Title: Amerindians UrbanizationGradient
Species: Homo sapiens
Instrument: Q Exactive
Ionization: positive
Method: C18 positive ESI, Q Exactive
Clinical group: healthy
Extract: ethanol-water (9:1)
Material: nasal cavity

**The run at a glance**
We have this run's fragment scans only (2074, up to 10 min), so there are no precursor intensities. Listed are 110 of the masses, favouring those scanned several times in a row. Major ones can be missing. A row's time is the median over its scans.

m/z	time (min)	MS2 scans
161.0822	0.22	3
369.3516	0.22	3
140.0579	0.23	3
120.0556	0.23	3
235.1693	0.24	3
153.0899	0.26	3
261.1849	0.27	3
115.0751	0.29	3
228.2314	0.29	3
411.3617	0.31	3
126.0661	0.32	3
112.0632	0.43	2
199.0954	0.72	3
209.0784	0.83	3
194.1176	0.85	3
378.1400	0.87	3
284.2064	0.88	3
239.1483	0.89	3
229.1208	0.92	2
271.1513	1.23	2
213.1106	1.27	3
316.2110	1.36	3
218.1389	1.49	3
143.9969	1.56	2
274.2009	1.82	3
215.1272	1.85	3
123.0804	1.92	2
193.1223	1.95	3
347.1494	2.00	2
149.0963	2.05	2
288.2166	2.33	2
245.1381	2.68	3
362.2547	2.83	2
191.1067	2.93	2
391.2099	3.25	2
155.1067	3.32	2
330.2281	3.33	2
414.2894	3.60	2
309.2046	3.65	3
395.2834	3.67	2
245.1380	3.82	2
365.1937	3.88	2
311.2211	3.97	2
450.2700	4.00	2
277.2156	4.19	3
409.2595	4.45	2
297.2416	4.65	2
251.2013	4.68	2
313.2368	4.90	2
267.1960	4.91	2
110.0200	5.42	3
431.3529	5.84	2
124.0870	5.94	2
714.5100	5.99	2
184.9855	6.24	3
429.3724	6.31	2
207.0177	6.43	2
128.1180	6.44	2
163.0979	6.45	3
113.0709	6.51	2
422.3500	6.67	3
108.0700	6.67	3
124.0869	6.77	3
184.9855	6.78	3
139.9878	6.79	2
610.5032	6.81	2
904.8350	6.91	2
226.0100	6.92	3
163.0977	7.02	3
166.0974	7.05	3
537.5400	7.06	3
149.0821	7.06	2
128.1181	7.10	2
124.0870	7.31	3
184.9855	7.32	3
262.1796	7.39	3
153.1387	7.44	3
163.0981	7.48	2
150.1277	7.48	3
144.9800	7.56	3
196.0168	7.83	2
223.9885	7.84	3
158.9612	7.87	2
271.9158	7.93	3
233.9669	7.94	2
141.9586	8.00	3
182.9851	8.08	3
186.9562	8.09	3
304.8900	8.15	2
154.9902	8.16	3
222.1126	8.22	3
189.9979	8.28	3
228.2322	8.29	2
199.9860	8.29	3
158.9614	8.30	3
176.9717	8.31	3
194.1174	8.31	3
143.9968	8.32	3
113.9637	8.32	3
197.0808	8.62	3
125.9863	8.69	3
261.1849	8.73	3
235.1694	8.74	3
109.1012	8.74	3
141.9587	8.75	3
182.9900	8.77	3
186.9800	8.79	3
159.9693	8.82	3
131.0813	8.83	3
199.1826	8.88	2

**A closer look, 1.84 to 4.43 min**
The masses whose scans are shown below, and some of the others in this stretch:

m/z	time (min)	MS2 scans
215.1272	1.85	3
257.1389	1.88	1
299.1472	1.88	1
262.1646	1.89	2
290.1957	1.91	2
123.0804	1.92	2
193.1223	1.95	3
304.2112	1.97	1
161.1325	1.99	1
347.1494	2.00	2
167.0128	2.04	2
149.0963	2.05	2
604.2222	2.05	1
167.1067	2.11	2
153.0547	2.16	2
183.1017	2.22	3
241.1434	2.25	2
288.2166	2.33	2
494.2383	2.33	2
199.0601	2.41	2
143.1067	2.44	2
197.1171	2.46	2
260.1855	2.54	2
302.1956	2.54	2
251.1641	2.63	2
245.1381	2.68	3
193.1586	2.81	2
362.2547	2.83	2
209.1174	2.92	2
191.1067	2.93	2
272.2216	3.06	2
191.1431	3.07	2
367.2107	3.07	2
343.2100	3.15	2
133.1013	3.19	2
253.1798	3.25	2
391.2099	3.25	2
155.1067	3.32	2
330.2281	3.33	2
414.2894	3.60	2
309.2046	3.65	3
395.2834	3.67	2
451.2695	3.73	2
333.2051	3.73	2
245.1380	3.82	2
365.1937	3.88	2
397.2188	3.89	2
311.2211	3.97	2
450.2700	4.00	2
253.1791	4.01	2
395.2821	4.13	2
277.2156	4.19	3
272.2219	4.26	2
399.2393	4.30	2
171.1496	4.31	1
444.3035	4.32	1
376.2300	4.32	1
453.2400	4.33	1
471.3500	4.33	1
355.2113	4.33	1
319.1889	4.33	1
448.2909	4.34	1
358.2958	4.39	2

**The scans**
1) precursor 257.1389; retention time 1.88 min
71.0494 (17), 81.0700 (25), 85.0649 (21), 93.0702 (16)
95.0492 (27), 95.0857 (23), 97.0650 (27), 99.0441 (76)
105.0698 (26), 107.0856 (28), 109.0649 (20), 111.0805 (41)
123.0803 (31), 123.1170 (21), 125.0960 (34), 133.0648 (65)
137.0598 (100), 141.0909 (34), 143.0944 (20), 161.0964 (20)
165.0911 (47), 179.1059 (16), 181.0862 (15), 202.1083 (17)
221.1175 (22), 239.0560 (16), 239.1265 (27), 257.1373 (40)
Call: Ion C13H21O5+, likely [M+H]+ of C13H20O5; structure open.
Peak assignments: m/z 71.0494 C4H7O+; m/z 81.0700 C6H9+; m/z 85.0649 C5H9O+; m/z 93.0702 C7H9+; m/z 95.0492 C6H7O+; m/z 95.0857 C7H11+; m/z 97.0650 C6H9O+; m/z 99.0441 C5H7O2+; m/z 105.0698 C8H9+; m/z 107.0856 C8H11+; m/z 109.0649 C7H9O+; m/z 111.0805 C7H11O+; m/z 123.1170 C9H15+; m/z 133.0648 C9H9O+; m/z 137.0598 C8H9O2+; m/z 141.0909 C8H13O2+; m/z 161.0964 C11H13O+; m/z 165.0911 C10H13O2+ (loss of C3H8O3); m/z 179.1059 C11H15O2+ (loss of C2H6O3); m/z 181.0862 C10H13O3+ (loss of C3H8O2); m/z 221.1175 C13H17O3+ (loss of 2 H2O); m/z 257.1373 C13H21O5+ (precursor)

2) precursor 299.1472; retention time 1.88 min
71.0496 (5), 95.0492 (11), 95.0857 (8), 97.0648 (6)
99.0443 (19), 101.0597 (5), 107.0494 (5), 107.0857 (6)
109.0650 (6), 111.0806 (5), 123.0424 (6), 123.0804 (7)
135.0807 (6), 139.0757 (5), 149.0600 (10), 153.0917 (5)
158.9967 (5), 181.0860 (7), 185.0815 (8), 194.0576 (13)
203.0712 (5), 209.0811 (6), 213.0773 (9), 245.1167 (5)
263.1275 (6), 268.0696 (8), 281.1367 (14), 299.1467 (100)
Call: Ion formula probably C13H24NaO6+. A better scan would help confirm this.
Peak assignments: m/z 71.0496 C4H7O+; m/z 95.0492 C6H7O+; m/z 95.0857 C7H11+; m/z 97.0648 C6H9O+; m/z 99.0443 C5H7O2+; m/z 101.0597 C5H9O2+; m/z 107.0494 C7H7O+; m/z 107.0857 C8H11+; m/z 109.0650 C7H9O+; m/z 111.0806 C7H11O+; m/z 123.0424 C5H8NaO2+; m/z 135.0807 C9H11O+; m/z 139.0757 C8H11O2+; m/z 149.0600 C9H9O2+; m/z 153.0917 C9H13O2+; m/z 181.0860 C10H13O3+; m/z 185.0815 C9H13O4+; m/z 281.1367 C13H22NaO5+ (loss of H2O); m/z 299.1467 C13H24NaO6+ (precursor)

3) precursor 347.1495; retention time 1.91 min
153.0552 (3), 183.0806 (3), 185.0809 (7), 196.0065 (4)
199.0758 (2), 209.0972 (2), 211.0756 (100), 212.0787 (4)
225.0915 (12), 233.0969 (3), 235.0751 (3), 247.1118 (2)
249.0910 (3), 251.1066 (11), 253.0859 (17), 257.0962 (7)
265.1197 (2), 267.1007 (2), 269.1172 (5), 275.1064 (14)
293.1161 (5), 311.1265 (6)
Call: [M+H]+ of C19H22O6; a weak lead is Oc1ccc2cc1-c1cc(ccc1O)CC(O)C(O)CC(O)C(O)C2 or something close to it.
Peak assignments: m/z 185.0809 C9H13O4+; m/z 211.0756 C14H11O2+; m/z 225.0915 C15H13O2+; m/z 251.1066 C17H15O2+; m/z 253.0859 C16H13O3+; m/z 257.0962 C19H13O+; m/z 269.1172 C17H17O3+ (loss of C2H6O3); m/z 275.1064 C19H15O2+; m/z 293.1161 C19H17O3+ (loss of 3 H2O); m/z 311.1265 C19H19O4+ (loss of 2 H2O)
Candidates for C19H22O6 [M+H]+, with the chance of each: Oc1ccc2cc1-c1cc(ccc1O)CC(O)C(O)CC(O)C(O)C2, p=0.35; Oc1ccc2cc1-c1cc(ccc1O)CC(O)C(O)C(O)CC(O)C2, p=0.11; not listed, p=0.54

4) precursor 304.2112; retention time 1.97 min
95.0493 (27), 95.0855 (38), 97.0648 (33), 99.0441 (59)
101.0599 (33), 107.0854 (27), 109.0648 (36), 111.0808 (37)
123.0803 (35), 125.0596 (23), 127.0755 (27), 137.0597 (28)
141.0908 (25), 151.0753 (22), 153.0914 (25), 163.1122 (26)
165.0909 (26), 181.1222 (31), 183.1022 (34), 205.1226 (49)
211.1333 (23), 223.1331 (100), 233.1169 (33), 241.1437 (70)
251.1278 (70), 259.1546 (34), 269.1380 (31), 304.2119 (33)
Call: Ion formula probably C15H30NO5+. A better scan would help confirm this.
Peak assignments: m/z 95.0493 C6H7O+; m/z 95.0855 C7H11+; m/z 97.0648 C6H9O+; m/z 99.0441 C5H7O2+; m/z 101.0599 C5H9O2+; m/z 107.0854 C8H11+; m/z 109.0648 C7H9O+; m/z 111.0808 C7H11O+; m/z 125.0596 C7H9O2+; m/z 127.0755 C7H11O2+; m/z 137.0597 C8H9O2+; m/z 141.0908 C8H13O2+; m/z 151.0753 C9H11O2+; m/z 153.0914 C9H13O2+; m/z 163.1122 C11H15O+; m/z 165.0909 C10H13O2+; m/z 205.1226 C13H17O2+; m/z 211.1333 C12H19O3+; m/z 223.1331 C13H19O3+; m/z 241.1437 C13H21O4+; m/z 259.1546 C13H23O5+ (loss of C2H7N); m/z 304.2119 C15H30NO5+ (precursor)

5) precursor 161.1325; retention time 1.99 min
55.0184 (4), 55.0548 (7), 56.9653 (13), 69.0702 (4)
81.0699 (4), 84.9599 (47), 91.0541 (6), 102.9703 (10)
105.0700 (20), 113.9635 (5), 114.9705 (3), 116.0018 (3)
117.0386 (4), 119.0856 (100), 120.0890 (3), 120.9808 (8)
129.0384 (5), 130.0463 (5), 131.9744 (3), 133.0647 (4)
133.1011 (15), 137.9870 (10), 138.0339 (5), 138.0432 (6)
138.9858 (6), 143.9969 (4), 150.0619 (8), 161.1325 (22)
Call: Composition C12H17+; not identified further.
Peak assignments: m/z 55.0548 C4H7+; m/z 69.0702 C5H9+ (loss of C7H8); m/z 91.0541 C7H7+ (loss of C5H10); m/z 105.0700 C8H9+ (loss of C4H8); m/z 119.0856 C9H11+ (loss of C3H6); m/z 161.1325 C12H17+ (precursor)

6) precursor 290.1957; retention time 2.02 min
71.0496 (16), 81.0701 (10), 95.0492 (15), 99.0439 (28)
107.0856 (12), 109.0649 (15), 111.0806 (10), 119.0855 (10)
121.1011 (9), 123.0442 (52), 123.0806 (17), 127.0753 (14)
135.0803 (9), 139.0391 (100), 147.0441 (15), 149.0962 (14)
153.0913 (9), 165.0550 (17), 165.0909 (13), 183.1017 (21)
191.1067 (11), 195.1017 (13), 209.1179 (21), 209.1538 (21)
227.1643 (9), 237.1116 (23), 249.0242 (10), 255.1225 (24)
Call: Ion formula probably C14H28NO5+. A better scan would help confirm this.
Peak assignments: m/z 71.0496 C4H7O+; m/z 81.0701 C6H9+; m/z 95.0492 C6H7O+; m/z 99.0439 C5H7O2+; m/z 107.0856 C8H11+; m/z 109.0649 C7H9O+; m/z 111.0806 C7H11O+; m/z 119.0855 C9H11+; m/z 123.0442 C7H7O2+; m/z 127.0753 C7H11O2+; m/z 135.0803 C9H11O+; m/z 139.0391 C7H7O3+; m/z 147.0441 C9H7O2+; m/z 149.0962 C10H13O+; m/z 153.0913 C9H13O2+; m/z 191.1067 C12H15O2+; m/z 195.1017 C11H15O3+; m/z 209.1179 C12H17O3+; m/z 209.1538 C13H21O2+; m/z 227.1643 C13H23O3+ (loss of CH5NO2)

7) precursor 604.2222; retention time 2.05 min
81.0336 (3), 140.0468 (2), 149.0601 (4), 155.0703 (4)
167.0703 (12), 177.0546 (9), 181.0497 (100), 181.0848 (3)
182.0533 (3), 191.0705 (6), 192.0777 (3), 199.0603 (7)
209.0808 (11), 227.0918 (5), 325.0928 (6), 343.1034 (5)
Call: Ion C26H38NO15+, likely [M+NH4]+ of C26H34O15; structure open.
Peak assignments: m/z 149.0601 C9H9O2+; m/z 155.0703 C8H11O3+; m/z 167.0703 C9H11O3+; m/z 177.0546 C10H9O3+; m/z 181.0497 C9H9O4+; m/z 191.0705 C11H11O3+; m/z 199.0603 C9H11O5+; m/z 209.0808 C11H13O4+; m/z 227.0918 C11H15O5+; m/z 325.0928 C15H17O8+; m/z 343.1034 C15H19O9+
Candidates for C26H34O15 [M+NH4]+, with the chance of each: COc1cc(C(=O)OCC2OC(OC(CO)C(O)c3cc(OC)c(O)c(OC)c3)C(O)C(O)C2O)cc(OC)c1O, p=0.45; COc1cc(C(=O)OCC2OC(Oc3c(OC)cc(C(O)C(O)CO)cc3OC)C(O)C(O)C2O)cc(OC)c1O (in silico), p=0.10; not listed, p=0.45

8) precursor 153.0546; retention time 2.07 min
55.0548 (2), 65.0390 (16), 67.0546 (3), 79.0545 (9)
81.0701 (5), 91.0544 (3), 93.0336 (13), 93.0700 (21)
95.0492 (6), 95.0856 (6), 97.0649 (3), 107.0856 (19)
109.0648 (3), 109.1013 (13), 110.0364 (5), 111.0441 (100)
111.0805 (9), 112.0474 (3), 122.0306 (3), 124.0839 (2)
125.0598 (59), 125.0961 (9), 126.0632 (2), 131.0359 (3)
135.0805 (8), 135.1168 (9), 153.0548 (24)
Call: Composition C8H9O3+; not identified further.
Peak assignments: m/z 65.0390 C5H5+ (loss of C3H4O3); m/z 79.0545 C6H7+ (loss of C2H2O3); m/z 81.0701 C6H9+ (loss of C2O3); m/z 93.0336 C6H5O+ (loss of C2H4O2); m/z 95.0492 C6H7O+ (loss of C2H2O2); m/z 111.0441 C6H7O2+ (loss of C2H2O); m/z 125.0598 C7H9O2+ (loss of CO); m/z 153.0548 C8H9O3+ (precursor)

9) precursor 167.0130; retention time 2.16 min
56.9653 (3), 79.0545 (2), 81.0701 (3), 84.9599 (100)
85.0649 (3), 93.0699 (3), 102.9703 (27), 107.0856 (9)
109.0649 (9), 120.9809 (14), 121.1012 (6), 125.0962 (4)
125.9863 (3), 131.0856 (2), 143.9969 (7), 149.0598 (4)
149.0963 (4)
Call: Likely inorganic or metal-containing ion.

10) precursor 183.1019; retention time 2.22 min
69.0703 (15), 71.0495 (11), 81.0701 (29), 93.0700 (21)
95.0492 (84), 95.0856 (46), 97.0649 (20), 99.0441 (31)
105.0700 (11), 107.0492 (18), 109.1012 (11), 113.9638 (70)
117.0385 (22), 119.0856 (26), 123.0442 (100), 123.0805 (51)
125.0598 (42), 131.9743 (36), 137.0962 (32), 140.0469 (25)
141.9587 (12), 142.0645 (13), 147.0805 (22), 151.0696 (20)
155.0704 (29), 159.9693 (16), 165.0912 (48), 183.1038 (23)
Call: Ion C10H15O3+, likely [M+H]+ of C10H14O3; structure open.
Peak assignments: m/z 69.0703 C5H9+; m/z 71.0495 C4H7O+; m/z 81.0701 C6H9+; m/z 93.0700 C7H9+ (loss of C3H6O3); m/z 95.0492 C6H7O+ (loss of C4H8O2); m/z 95.0856 C7H11+ (loss of C3H4O3); m/z 97.0649 C6H9O+ (loss of C4H6O2); m/z 99.0441 C5H7O2+ (loss of C5H8O); m/z 105.0700 C8H9+ (loss of C2H6O3); m/z 107.0492 C7H7O+ (loss of C3H8O2); m/z 109.1012 C8H13+ (loss of C2H2O3); m/z 119.0856 C9H11+ (loss of CH2O2 + H2O); m/z 123.0442 C7H7O2+ (loss of C3H8O); m/z 125.0598 C7H9O2+ (loss of C3H6O); m/z 137.0962 C9H13O+ (loss of CH2O2); m/z 140.0469 C7H8O3+•; m/z 147.0805 C10H11O+ (loss of 2 H2O); m/z 155.0704 C8H11O3+ (loss of C2H4); m/z 165.0912 C10H13O2+ (loss of H2O); m/z 183.1038 C10H15O3+ (precursor)

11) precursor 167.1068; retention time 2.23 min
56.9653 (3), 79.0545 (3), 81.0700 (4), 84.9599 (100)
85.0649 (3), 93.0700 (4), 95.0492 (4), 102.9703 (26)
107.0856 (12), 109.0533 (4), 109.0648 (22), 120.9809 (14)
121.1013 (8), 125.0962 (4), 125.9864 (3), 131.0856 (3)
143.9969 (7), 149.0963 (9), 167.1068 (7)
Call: Ion C10H15O2+, likely [M+H]+ of C10H14O2; structure open. Some main peaks are unassigned, so the spectrum may be mixed.

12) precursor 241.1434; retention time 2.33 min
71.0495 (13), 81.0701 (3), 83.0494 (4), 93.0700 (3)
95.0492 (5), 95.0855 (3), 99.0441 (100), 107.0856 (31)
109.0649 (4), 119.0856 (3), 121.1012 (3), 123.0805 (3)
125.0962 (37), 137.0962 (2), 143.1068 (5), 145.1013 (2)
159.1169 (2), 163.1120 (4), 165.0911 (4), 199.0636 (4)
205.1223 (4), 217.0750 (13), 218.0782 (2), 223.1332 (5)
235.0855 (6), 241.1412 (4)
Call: Ion C13H21O4+, likely [M+H]+ of C13H20O4; structure open.
Peak assignments: m/z 71.0495 C4H7O+; m/z 95.0492 C6H7O+; m/z 99.0441 C5H7O2+; m/z 107.0856 C8H11+; m/z 143.1068 C8H15O2+ (loss of C5H6O2); m/z 163.1120 C11H15O+ (loss of C2H6O3); m/z 165.0911 C10H13O2+ (loss of C3H8O2); m/z 205.1223 C13H17O2+ (loss of 2 H2O); m/z 223.1332 C13H19O3+ (loss of H2O); m/z 241.1412 C13H21O4+ (precursor)
Candidates for C13H20O4 [M+H]+, with the chance of each: 6,6-dimethylundecane-2,5,7,10-tetrone, CC(=O)CCC(=O)C(C)(C)C(=O)CCC(C)=O (in silico), p=0.13; tridecane-2,5,9,12-tetrone, CC(=O)CCC(=O)CCCC(=O)CCC(C)=O, p=0.08; CC12CCC3(OO1)C(C)(C)CCC(=O)C3(C)O2, p=0.03; not listed, p=0.76

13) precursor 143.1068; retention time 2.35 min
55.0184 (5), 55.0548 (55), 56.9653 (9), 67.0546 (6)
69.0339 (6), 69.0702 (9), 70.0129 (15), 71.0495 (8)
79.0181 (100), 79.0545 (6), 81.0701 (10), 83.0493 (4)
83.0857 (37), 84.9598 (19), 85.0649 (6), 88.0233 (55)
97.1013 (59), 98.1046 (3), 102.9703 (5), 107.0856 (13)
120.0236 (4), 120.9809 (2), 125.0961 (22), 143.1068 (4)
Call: Ion C8H15O2+, likely [M+H]+ of C8H14O2; structure open. Some main peaks are unassigned, so the spectrum may be mixed.

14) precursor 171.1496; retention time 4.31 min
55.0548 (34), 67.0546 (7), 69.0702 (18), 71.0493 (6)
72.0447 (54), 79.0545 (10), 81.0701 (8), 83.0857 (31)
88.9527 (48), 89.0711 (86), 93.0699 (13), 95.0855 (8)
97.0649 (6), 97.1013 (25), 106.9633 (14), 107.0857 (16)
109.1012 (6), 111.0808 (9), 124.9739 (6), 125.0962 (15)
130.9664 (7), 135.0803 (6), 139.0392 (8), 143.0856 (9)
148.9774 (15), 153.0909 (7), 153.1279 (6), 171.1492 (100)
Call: Tentatively 3-Cyclohexyl-1,1-dimethylurea, CN(C)C(=O)NC1CCCCC1 (C9H18N2O, [M+H]+).
Peak assignments: m/z 55.0548 C4H7+; m/z 67.0546 C5H7+; m/z 69.0702 C5H9+; m/z 71.0493 C4H7O+; m/z 72.0447 C3H6NO+ (loss of C6H13N); m/z 79.0545 C6H7+; m/z 81.0701 C6H9+ (loss of C3H10N2O); m/z 83.0857 C6H11+ (loss of C3H8N2O); m/z 89.0711 C3H9N2O+ (loss of C6H10); m/z 93.0699 C7H9+; m/z 95.0855 C7H11+ (loss of C2H8N2O); m/z 97.0649 C6H9O+ (loss of C3H10N2); m/z 97.1013 C7H13+ (loss of C2H6N2O); m/z 107.0857 C8H11+; m/z 109.1012 C8H13+ (loss of CH6N2O); m/z 111.0808 C7H11O+ (loss of C2H8N2); m/z 171.1492 C9H19N2O+ (precursor)
Candidates for C9H18N2O [M+H]+, with the chance of each: 3-Cyclohexyl-1,1-dimethylurea, CN(C)C(=O)NC1CCCCC1, p=0.53; not listed, p=0.47

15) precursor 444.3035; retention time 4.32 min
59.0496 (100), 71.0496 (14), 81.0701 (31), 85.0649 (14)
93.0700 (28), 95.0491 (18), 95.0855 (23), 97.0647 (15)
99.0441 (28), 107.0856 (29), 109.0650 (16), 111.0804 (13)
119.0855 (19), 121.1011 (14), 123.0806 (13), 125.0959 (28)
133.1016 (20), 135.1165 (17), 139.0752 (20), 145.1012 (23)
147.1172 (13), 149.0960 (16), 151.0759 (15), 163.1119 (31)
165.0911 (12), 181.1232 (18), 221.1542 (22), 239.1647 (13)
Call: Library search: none. Formula: undetermined. By mass alone: 147.1172 C11H15+, 145.1012 C11H13+, 135.1165 C10H15+, 119.0855 C9H11+, 109.0650 C7H9O+, 107.0856 C8H11+, 95.0855 C7H11+, 93.0700 C7H9+, 85.0649 C5H9O+, 81.0701 C6H9+, 71.0496 C4H7O+, 59.0496 C3H7O+.

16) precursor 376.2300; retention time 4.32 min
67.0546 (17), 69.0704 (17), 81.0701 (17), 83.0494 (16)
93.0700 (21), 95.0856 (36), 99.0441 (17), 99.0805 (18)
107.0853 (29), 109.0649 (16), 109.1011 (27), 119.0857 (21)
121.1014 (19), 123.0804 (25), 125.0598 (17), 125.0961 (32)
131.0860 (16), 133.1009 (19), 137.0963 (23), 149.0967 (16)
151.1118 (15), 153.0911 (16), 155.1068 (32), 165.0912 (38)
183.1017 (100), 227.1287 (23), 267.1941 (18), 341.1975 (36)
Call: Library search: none. Ranked ion formulas (unconfirmed): C16H35NNaO7+ 0.79. The first would be C16H35NO7 as [M+Na]+. If C16H35NNaO7+: peaks explained: 267.1941 C14H28NaO3+, 183.1017 C10H15O3+, 165.0912 C10H13O2+, 155.1068 C9H15O2+, 153.0911 C9H13O2+, 151.1118 C10H15O+, 149.0967 C10H13O+, 137.0963 C9H13O+, 131.0860 C10H11+, 125.0598 C7H9O2+, 119.0857 C9H11+, 109.1011 C8H13+, 109.0649 C7H9O+, 107.0853 C8H11+, 99.0805 C6H11O+, 99.0441 C5H7O2+, 95.0856 C7H11+, 93.0700 C7H9+, 83.0494 C5H7O+, 81.0701 C6H9+, 69.0704 C5H9+, 67.0546 C5H7+.

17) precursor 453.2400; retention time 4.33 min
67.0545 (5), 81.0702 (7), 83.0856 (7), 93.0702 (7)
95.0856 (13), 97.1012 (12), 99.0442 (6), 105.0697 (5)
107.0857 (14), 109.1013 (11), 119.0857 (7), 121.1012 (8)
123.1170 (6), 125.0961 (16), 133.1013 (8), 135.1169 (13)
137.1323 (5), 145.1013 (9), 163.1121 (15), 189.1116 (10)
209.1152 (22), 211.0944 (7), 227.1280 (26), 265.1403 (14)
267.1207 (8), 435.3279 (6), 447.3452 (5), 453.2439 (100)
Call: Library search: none. Formula: undetermined. By mass alone: 163.1121 C11H15O+, 145.1013 C11H13+, 137.1323 C10H17+, 135.1169 C10H15+, 123.1170 C9H15+, 119.0857 C9H11+, 109.1013 C8H13+, 107.0857 C8H11+, 105.0697 C8H9+, 97.1012 C7H13+, 95.0856 C7H11+, 93.0702 C7H9+, 83.0856 C6H11+, 81.0702 C6H9+, 67.0545 C5H7+.

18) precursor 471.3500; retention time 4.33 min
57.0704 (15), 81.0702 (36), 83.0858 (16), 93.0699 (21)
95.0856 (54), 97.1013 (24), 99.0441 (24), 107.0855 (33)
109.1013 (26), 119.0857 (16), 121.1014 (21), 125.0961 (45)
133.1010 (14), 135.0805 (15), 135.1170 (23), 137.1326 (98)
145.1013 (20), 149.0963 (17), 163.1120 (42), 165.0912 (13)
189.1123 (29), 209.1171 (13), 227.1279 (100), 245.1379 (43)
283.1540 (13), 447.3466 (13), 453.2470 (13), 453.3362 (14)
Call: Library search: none. Ranked ion formulas (unconfirmed): C27H51O4S+ 0.49. By mass alone: 163.1120 C11H15O+, 149.0963 C10H13O+, 145.1013 C11H13+, 137.1326 C10H17+, 135.1170 C10H15+, 119.0857 C9H11+, 109.1013 C8H13+, 107.0855 C8H11+, 97.1013 C7H13+, 95.0856 C7H11+, 93.0699 C7H9+, 83.0858 C6H11+, 81.0702 C6H9+, 57.0704 C4H9+.

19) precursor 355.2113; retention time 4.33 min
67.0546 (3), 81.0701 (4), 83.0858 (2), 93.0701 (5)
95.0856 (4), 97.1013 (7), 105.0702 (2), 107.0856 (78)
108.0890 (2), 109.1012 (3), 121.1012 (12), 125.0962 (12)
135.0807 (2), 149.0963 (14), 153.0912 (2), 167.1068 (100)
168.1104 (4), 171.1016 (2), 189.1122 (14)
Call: Ion C19H31O6+, likely [M+H]+ of C19H30O6; structure open.
Peak assignments: m/z 81.0701 C6H9+; m/z 93.0701 C7H9+; m/z 95.0856 C7H11+; m/z 97.1013 C7H13+; m/z 107.0856 C8H11+; m/z 149.0963 C10H13O+; m/z 167.1068 C10H15O2+; m/z 189.1122 C9H17O4+

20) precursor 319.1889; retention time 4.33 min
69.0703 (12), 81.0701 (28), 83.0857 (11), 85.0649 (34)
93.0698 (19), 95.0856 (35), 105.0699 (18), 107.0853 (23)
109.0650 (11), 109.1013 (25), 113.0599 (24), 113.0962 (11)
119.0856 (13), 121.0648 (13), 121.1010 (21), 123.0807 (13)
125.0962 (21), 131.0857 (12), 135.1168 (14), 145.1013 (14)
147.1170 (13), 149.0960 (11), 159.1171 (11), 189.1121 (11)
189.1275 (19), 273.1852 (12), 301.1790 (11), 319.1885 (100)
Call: Composition C19H27O4+; not identified further. A better scan would help confirm this.
Peak assignments: m/z 69.0703 C5H9+; m/z 81.0701 C6H9+; m/z 83.0857 C6H11+; m/z 85.0649 C5H9O+; m/z 93.0698 C7H9+; m/z 95.0856 C7H11+; m/z 105.0699 C8H9+; m/z 107.0853 C8H11+; m/z 109.0650 C7H9O+; m/z 109.1013 C8H13+; m/z 113.0599 C6H9O2+; m/z 113.0962 C7H13O+; m/z 119.0856 C9H11+; m/z 121.0648 C8H9O+; m/z 131.0857 C10H11+; m/z 135.1168 C10H15+; m/z 145.1013 C11H13+; m/z 147.1170 C11H15+; m/z 149.0960 C10H13O+; m/z 159.1171 C12H15+; m/z 189.1121 C9H17O4+; m/z 189.1275 C13H17O+; m/z 273.1852 C18H25O2+ (loss of CH2O2); m/z 301.1790 C19H25O3+ (loss of H2O); m/z 319.1885 C19H27O4+ (precursor)

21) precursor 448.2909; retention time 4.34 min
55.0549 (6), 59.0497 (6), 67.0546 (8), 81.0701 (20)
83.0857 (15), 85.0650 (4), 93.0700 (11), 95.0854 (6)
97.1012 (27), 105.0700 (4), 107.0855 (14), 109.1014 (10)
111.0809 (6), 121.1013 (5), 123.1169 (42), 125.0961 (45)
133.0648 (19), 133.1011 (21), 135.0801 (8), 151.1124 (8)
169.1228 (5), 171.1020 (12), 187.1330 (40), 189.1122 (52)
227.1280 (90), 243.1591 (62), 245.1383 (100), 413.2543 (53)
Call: Ion formula probably C22H42NO8+.
Peak assignments: m/z 55.0549 C4H7+; m/z 59.0497 C3H7O+; m/z 67.0546 C5H7+; m/z 81.0701 C6H9+; m/z 83.0857 C6H11+; m/z 85.0650 C5H9O+; m/z 93.0700 C7H9+; m/z 95.0854 C7H11+; m/z 97.1012 C7H13+; m/z 105.0700 C8H9+; m/z 107.0855 C8H11+; m/z 109.1014 C8H13+; m/z 111.0809 C7H11O+; m/z 123.1169 C9H15+; m/z 133.0648 C9H9O+; m/z 135.0801 C9H11O+; m/z 151.1124 C10H15O+; m/z 169.1228 C10H17O2+; m/z 171.1020 C9H15O3+; m/z 187.1330 C10H19O3+; m/z 189.1122 C9H17O4+; m/z 227.1280 C12H19O4+; m/z 243.1591 C13H23O4+; m/z 245.1383 C12H21O5+; m/z 413.2543 C22H37O7+ (loss of H2O + NH3)

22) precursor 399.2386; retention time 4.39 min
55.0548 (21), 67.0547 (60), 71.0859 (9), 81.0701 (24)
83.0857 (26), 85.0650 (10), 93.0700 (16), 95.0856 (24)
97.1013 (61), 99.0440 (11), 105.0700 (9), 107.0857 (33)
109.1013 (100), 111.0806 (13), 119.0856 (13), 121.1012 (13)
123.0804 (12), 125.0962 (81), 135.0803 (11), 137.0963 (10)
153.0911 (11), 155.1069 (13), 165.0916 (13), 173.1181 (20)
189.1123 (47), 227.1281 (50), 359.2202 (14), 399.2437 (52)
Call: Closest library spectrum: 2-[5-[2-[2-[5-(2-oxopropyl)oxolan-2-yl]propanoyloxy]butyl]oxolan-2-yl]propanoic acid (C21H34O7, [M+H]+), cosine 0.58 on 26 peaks; too weak to name it. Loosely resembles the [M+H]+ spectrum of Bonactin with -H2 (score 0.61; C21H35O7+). Ranked ion formulas (unconfirmed): C21H35O7+ 0.57; C22H31N4O3+ 0.12. If C21H35O7+: fragment formulas: 227.1281 C12H19O4+, 189.1123 C9H17O4+, 173.1181 C9H17O3+, 165.0916 C10H13O2+, 155.1069 C9H15O2+, 153.0911 C9H13O2+, 137.0963 C9H13O+, 135.0803 C9H11O+, 119.0856 C9H11+, 111.0806 C7H11O+, 109.1013 C8H13+, 107.0857 C8H11+, 105.0700 C8H9+, 99.0440 C5H7O2+, 97.1013 C7H13+, 95.0856 C7H11+, 93.0700 C7H9+, 85.0650 C5H9O+, 83.0857 C6H11+, 81.0701 C6H9+, 71.0859 C5H11+, 67.0547 C5H7+, 55.0548 C4H7+.

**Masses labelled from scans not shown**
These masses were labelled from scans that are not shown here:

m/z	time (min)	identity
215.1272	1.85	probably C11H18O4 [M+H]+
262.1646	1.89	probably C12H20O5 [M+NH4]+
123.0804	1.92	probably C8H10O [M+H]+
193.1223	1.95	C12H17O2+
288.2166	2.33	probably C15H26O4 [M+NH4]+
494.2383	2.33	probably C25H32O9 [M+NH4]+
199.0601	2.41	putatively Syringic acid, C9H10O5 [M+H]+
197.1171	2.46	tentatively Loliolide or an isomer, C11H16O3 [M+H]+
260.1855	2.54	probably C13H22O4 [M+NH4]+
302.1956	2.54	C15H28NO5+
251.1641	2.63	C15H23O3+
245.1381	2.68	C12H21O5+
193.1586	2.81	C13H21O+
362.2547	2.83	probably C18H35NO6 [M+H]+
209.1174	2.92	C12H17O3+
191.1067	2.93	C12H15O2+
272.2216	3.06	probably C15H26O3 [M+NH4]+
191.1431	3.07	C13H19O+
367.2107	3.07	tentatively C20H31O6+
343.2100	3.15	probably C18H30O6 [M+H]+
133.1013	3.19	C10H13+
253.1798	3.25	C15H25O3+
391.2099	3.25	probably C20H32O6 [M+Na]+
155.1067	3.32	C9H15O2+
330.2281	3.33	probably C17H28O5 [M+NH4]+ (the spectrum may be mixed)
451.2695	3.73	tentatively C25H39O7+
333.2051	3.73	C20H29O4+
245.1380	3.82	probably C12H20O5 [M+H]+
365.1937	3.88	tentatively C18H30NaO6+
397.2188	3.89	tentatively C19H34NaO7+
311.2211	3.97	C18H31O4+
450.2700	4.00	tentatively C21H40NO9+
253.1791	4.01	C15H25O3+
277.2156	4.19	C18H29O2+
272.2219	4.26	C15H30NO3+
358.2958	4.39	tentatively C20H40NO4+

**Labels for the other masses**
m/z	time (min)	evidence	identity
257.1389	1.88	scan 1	probably C13H20O5 [M+H]+
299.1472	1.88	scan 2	tentatively C13H24NaO6+
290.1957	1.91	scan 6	tentatively C14H28NO5+
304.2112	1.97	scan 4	tentatively C15H30NO5+
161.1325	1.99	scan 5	C12H17+
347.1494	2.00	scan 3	tentatively Oc1ccc2cc1-c1cc(ccc1O)CC(O)C(O)CC(O)C(O)C2 or an isomer, C19H22O6 [M+H]+
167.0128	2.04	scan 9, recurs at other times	probably an inorganic or metal-containing ion (perhaps background, or a peak's tail)
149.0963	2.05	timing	probably [M+H-H2O]+ of the molecule that gives 167.1067 (C10H14O2)
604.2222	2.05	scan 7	probably C26H34O15 [M+NH4]+
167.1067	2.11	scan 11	probably C10H14O2 [M+H]+ (the spectrum may be mixed)
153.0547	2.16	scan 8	C8H9O3+
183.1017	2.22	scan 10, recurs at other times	probably C10H14O3 [M+H]+ (perhaps background, or a peak's tail)
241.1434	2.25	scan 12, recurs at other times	probably C13H20O4 [M+H]+ (perhaps background, or a peak's tail)
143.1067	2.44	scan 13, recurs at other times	probably C8H14O2 [M+H]+ (the spectrum may be mixed) (perhaps background, or a peak's tail)
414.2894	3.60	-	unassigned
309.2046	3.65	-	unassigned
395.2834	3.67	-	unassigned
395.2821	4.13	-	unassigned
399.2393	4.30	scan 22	unassigned
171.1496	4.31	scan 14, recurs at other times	tentatively 3-Cyclohexyl-1,1-dimethylurea, C9H18N2O [M+H]+ (perhaps background, or a peak's tail)
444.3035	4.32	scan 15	unassigned
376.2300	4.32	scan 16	unassigned
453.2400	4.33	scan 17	unassigned
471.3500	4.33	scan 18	unassigned
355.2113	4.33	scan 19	probably C19H30O6 [M+H]+
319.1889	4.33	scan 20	probably C19H27O4+
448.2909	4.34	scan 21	tentatively C22H42NO8+

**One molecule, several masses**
- At 2.11 min, 2 masses probably come from one molecule, C10H14O2: 167.1067 [M+H]+ and 149.0963 [M+H-H2O]+.